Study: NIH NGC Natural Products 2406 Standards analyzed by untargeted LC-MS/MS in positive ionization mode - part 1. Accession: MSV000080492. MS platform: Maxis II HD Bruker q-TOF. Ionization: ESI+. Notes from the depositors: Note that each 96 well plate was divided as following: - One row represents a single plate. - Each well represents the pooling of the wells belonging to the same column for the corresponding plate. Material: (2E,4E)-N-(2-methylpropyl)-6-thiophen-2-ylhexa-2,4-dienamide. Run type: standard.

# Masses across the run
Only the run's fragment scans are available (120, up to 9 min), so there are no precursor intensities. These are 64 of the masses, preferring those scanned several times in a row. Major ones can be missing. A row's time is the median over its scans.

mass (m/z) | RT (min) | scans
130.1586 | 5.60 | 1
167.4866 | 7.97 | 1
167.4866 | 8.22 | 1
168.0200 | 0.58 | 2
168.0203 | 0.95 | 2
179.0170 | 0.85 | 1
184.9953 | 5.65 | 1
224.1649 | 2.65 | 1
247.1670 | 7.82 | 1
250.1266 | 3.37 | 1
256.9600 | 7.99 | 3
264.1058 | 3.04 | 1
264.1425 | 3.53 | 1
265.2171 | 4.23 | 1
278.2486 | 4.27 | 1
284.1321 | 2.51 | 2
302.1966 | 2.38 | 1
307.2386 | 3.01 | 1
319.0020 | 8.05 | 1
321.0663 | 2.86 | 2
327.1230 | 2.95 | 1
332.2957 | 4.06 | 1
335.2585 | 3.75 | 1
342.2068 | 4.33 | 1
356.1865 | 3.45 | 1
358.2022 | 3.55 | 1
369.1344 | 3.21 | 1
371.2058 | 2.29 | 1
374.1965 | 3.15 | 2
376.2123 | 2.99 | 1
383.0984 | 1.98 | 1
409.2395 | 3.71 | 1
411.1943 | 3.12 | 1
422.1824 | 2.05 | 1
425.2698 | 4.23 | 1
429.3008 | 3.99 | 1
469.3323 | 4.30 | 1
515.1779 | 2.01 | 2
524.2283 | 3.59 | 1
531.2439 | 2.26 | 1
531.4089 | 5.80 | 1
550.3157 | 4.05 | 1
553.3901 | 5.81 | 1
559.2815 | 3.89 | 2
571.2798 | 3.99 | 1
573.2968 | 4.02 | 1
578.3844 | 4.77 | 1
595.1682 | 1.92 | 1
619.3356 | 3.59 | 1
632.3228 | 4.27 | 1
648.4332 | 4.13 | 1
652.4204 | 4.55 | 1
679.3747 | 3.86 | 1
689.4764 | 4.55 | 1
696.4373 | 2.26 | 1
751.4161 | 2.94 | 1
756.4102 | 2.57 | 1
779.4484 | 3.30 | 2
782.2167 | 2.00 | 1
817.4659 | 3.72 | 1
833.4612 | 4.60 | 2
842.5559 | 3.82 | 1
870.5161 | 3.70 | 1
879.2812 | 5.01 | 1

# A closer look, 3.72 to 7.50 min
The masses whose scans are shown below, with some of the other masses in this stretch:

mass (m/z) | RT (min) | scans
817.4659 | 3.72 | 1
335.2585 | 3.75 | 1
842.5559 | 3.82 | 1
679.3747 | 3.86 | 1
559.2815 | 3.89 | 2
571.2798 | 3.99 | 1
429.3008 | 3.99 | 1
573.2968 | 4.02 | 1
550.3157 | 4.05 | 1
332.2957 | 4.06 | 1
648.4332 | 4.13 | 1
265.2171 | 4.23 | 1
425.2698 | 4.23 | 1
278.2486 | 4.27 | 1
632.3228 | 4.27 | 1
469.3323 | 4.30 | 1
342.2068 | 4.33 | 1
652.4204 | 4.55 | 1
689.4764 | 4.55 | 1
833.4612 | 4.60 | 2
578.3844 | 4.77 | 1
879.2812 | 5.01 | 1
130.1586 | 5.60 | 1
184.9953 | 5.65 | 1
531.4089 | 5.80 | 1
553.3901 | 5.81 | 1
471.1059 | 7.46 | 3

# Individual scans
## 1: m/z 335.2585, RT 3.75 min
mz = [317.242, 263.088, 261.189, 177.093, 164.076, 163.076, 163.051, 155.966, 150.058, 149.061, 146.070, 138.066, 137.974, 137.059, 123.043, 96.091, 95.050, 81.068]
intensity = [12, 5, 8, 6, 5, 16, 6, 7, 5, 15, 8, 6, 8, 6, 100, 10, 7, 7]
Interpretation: Tentative composition C21H35O3+.
Peak formulas, by exact mass: 163.076 C10H11O2+; 149.061 C9H9O2+; 137.059 C8H9O2+; 123.043 C7H7O2+; 95.050 C6H7O+

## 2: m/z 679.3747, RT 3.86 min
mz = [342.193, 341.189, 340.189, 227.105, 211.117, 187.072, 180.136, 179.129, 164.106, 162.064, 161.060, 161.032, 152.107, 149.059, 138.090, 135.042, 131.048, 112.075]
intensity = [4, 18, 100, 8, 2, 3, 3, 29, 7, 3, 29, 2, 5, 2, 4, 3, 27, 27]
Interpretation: The ion is C42H51N2O6+.
Peak formulas, by exact mass: 340.189 C21H26NO3+; 179.129 C8H19O4+; 164.106 C10H14NO+; 161.060 C10H9O2+; 152.107 C9H14NO+; 131.048 C9H7O+; 112.075 C6H10NO+

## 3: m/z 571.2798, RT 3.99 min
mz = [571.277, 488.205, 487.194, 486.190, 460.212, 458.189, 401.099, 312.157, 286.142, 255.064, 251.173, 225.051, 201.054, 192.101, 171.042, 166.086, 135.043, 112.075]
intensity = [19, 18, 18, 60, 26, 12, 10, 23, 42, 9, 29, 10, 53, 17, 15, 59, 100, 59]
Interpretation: Tentative composition C34H39N2O6+.
Candidates for C34H38N2O6 [M+H]+, with the chance of each: 0.39 O=C(C1C=CC(c2ccc3c(c2)OCO3)C(C=Cc2ccc3c(c2)OCO3)C1C(=O)N1CCCCC1)N1CCCCC1; 0.04 O=C(C1C=CC(c2ccc3c(c2)OCO3)C(C(=O)N2CCCCC2)C1C=Cc1ccc2c(c1)OCO2)N1CCCCC1; 0.03 Pipercyclobutanamide A(rel), O=C(C=CC1C(C=Cc2ccc3c(c2)OCO3)C(C(=O)N2CCCCC2)C1c1ccc2c(c1)OCO2)N1CCCCC1; 0.54 none of these
Peak formulas, by exact mass: 571.277 C34H39N2O6+ (precursor); 488.205 C29H30NO6+ (loss of C5H9N); 486.190 C29H28NO6+ (loss of C5H11N); 460.212 C28H30NO5+; 401.099 C24H17O6+; 312.157 C19H22NO3+; 286.142 C17H20NO3+; 225.051 C9H9N2O5+; 201.054 C12H9O3+; 192.101 C11H14NO2+; 171.042 C6H7N2O4+; 166.086 C9H12NO2+; 135.043 C8H7O2+; 112.075 C6H10NO+

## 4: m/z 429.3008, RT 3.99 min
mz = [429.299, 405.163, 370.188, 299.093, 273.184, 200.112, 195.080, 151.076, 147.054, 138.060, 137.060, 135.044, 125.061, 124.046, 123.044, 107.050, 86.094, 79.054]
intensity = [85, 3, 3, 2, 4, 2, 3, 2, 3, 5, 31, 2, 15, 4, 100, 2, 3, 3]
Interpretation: Ion C27H41O4+, likely [M+H]+ of C27H40O4; structure open. Class: Phenols.
Candidates for C27H40O4 [M+H]+, with the chance of each: 0.19 bisgravillol, COc1cc(O)cc(CCCCCCCCCCCCCCc2cc(O)cc(O)c2)c1; 0.05 Cc1c(O)cc(CCCCCCCCCCCCCCc2cc(O)cc(O)c2)cc1O; 0.04 Oc1cc(O)cc(CCCCCCCCCCCCCCCc2cc(O)cc(O)c2)c1 (in silico); 0.72 none of these
Peak formulas, by exact mass: 429.299 C27H41O4+ (precursor); 137.060 C8H9O2+; 125.061 C7H9O2+; 123.044 C7H7O2+

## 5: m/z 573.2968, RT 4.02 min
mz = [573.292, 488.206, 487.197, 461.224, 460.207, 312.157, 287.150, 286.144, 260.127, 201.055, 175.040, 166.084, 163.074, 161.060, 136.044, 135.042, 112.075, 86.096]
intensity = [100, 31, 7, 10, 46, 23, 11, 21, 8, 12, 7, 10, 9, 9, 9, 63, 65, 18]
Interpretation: Ion C34H41N2O6+, likely [M+H]+ of C34H40N2O6; structure open.
Candidates for C34H40N2O6 [M+H]+, with the chance of each: 0.27 O=C(C1C=CC(c2ccc3c(c2)OCO3)C(C(=O)N2CCCCC2)C1CCc1ccc2c(c1)OCO2)N1CCCCC1; 0.06 O=C(C=CC1C(CCc2ccc3c(c2)OCO3)C(C(=O)N2CCCCC2)C1c1ccc2c(c1)OCO2)N1CCCCC1; 0.05 O=C(C1C=CC(c2ccc3c(c2)OCO3)C(CCc2ccc3c(c2)OCO3)C1C(=O)N1CCCCC1)N1CCCCC1 (in silico); 0.62 none of these
Peak formulas, by exact mass: 573.292 C34H41N2O6+ (precursor); 488.206 C29H30NO6+ (loss of C5H11N); 461.224 C31H29N2O2+; 460.207 C28H30NO5+; 287.150 C14H23O6+; 286.144 C17H20NO3+; 260.127 C15H18NO3+; 201.055 C12H9O3+; 175.040 C10H7O3+; 163.074 C10H11O2+; 161.060 C10H9O2+; 112.075 C6H10NO+; 86.096 C5H12N+

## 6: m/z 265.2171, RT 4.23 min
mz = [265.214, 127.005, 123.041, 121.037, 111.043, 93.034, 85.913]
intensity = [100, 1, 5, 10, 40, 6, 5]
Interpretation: Tentative composition C17H29O2+.
Candidates for C17H28O2 [M+H]+, with the chance of each: 0.26 5-undecylbenzene-1,3-diol, CCCCCCCCCCCc1cc(O)cc(O)c1; 0.05 4-undecylbenzene-1,2-diol, CCCCCCCCCCCc1ccc(O)c(O)c1; 0.05 4-undecoxyphenol, CCCCCCCCCCCOc1ccc(O)cc1; 0.64 none of these
Peak formulas, by exact mass: 265.214 C17H29O2+ (precursor); 111.043 C6H7O2+; 93.034 C6H5O+

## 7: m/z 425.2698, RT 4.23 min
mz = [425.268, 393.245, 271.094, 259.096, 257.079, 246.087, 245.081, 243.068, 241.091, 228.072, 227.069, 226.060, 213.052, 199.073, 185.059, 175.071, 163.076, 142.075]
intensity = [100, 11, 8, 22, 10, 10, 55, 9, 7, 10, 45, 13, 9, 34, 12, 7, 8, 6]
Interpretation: Tentative composition C27H37O4+.
Candidates for C27H36O4 [M+H]+, with the chance of each: 0.15 COc1cc(O)cc2c1-c1c(O)cc(cc1O)CCCCCCCC=CCCCCC2; 0.10 COc1cc(O)cc2c1-c1c(O)cc(cc1O)CCCCCCCCCC=CCCC2; 0.75 none of these
Peak formulas, by exact mass: 425.268 C27H37O4+ (precursor); 393.245 C26H33O3+ (loss of CH4O); 271.094 C16H15O4+; 259.096 C15H15O4+; 257.079 C15H13O4+; 245.081 C14H13O4+; 243.068 C14H11O4+; 227.069 C14H11O3+; 185.059 C12H9O2+; 163.076 C10H11O2+

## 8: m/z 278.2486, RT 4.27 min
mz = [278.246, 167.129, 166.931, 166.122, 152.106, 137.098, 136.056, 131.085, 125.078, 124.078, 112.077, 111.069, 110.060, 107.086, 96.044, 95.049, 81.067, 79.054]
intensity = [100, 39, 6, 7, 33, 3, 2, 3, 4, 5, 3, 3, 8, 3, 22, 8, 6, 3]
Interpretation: Tentatively the lipid FA 14:3 amide of isobutylamine (C18H31NO, [M+H]+).
Peak formulas, by exact mass: 278.246 C18H32NO+ (precursor); 166.122 C10H16NO+; 152.106 C9H14NO+; 137.098 C9H13O+; 131.085 C10H11+; 112.077 C6H10NO+; 110.060 C6H8NO+; 107.086 C8H11+; 96.044 C5H6NO+; 95.049 C6H7O+; 79.054 C6H7+

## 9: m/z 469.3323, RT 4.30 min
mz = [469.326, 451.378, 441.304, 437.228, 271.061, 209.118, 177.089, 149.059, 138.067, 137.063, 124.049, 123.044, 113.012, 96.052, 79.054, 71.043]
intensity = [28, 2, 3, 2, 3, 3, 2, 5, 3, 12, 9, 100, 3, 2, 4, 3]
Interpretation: Tentatively Oc1cc(O)cc(CCCCCCCC=CCCCCCCCCCc2cc(O)cc(O)c2)c1 or a related isomer (C30H44O4, [M+H]+).
Peak formulas, by exact mass: 469.326 C30H45O4+ (precursor); 149.059 C9H9O2+; 123.044 C7H7O2+; 79.054 C6H7+

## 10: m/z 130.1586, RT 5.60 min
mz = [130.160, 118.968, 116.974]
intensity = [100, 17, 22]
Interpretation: Tentative composition C8H20N+.

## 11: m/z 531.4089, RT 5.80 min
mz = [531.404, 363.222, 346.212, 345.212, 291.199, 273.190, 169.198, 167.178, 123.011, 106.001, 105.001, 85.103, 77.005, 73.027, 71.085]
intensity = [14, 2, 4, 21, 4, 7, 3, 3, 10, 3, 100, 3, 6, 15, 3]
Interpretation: Ion C30H59O5S+, likely [M+H]+ of C30H58O5S; structure open. Class: Carboxylic acids and derivatives.
Candidates for C30H58O5S [M+H]+, with the chance of each: 0.44 Didodecyl 3,3'-sulphinylbispropionate, CCCCCCCCCCCCOC(=O)CC[S+]([O-])CCC(=O)OCCCCCCCCCCCC; 0.04 CCCCCCCCCCCCOC(=O)CCSCCC(=O)OCCCCCCC(O)CCCCC; 0.03 CCCCCCCCCCCCOC(=O)CCSCC(O)C(=O)OCCCCCCCCCCCC; 0.03 CCCCCCCCCCCCOC(=O)CCSCCC(=O)OCCCCCCCCCCCCO (in silico); 0.46 none of these
Peak formulas, by exact mass: 531.404 C30H59O5S+ (precursor); 345.212 C18H33O4S+; 273.190 C15H29O2S+; 123.011 C3H7O3S+; 105.001 C3H5O2S+; 77.005 C2H5OS+; 73.027 C3H5O2+

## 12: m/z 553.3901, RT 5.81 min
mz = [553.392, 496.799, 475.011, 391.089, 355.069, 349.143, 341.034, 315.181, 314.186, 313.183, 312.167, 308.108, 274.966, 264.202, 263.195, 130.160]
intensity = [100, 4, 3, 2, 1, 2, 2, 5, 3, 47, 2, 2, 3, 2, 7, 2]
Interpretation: Appears at about the same time as scan 11, and together they fit one molecule, C30H58O5S, as [M+H]+ there and [M+Na]+ here. [M+Na]+ of C30H58O5S; probably CCCCCCCCCCCCOC(=O)CCSCCC(=O)OCCCCCCC(O)CCCCC or a near isomer. Class: Carboxylic acids and derivatives. This ion alone may not settle the call.

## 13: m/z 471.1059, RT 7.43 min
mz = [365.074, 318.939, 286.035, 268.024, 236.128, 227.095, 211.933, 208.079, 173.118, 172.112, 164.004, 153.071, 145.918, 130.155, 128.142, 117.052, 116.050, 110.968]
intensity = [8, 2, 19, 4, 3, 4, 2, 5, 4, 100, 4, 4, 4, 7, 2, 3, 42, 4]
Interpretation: Likely aluminium adduct ion: AlC17H25O12Na+.

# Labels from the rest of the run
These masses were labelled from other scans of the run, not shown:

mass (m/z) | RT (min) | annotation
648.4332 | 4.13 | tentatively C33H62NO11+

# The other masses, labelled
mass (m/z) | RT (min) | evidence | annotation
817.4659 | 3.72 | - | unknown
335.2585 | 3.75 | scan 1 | tentatively C21H35O3+
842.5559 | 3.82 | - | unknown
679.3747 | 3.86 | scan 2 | C42H51N2O6+
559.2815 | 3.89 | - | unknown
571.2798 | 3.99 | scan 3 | tentatively C34H39N2O6+
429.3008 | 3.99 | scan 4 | probably C27H40O4 [M+H]+
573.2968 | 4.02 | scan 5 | probably C34H40N2O6 [M+H]+
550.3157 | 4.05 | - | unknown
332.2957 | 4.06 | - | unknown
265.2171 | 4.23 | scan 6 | tentatively C17H29O2+
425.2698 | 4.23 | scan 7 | tentatively C27H37O4+
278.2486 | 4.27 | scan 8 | tentatively FA 14:3 amide of isobutylamine, C18H31NO [M+H]+
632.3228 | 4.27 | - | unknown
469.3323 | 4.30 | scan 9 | tentatively Oc1cc(O)cc(CCCCCCCC=CCCCCCCCCCc2cc(O)cc(O)c2)c1 or an isomer, C30H44O4 [M+H]+
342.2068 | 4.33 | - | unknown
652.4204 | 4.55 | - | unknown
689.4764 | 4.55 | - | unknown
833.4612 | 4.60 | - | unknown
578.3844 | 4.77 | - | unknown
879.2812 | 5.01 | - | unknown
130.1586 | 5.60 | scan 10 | tentatively C8H20N+
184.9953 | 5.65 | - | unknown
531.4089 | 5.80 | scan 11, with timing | probably [M+H]+ of the molecule that gives 553.3901 (likely CCCCCCCCCCCCOC(=O)CCSCCC(=O)OCCCCCCC(O)CCCCC or an isomer), usually a lab contaminant
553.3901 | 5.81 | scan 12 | likely CCCCCCCCCCCCOC(=O)CCSCCC(=O)OCCCCCCC(O)CCCCC or an isomer, C30H58O5S [M+Na]+, usually a lab contaminant
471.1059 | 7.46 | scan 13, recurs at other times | probably an aluminium adduct ion (perhaps background, or a peak's tail)

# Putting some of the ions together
- At 5.81 min, 2 masses probably come from one molecule, likely CCCCCCCCCCCCOC(=O)CCSCCC(=O)OCCCCCCC(O)CCCCC or an isomer (C30H58O5S), usually a lab contaminant: 553.3901 [M+Na]+ and 531.4089 [M+H]+.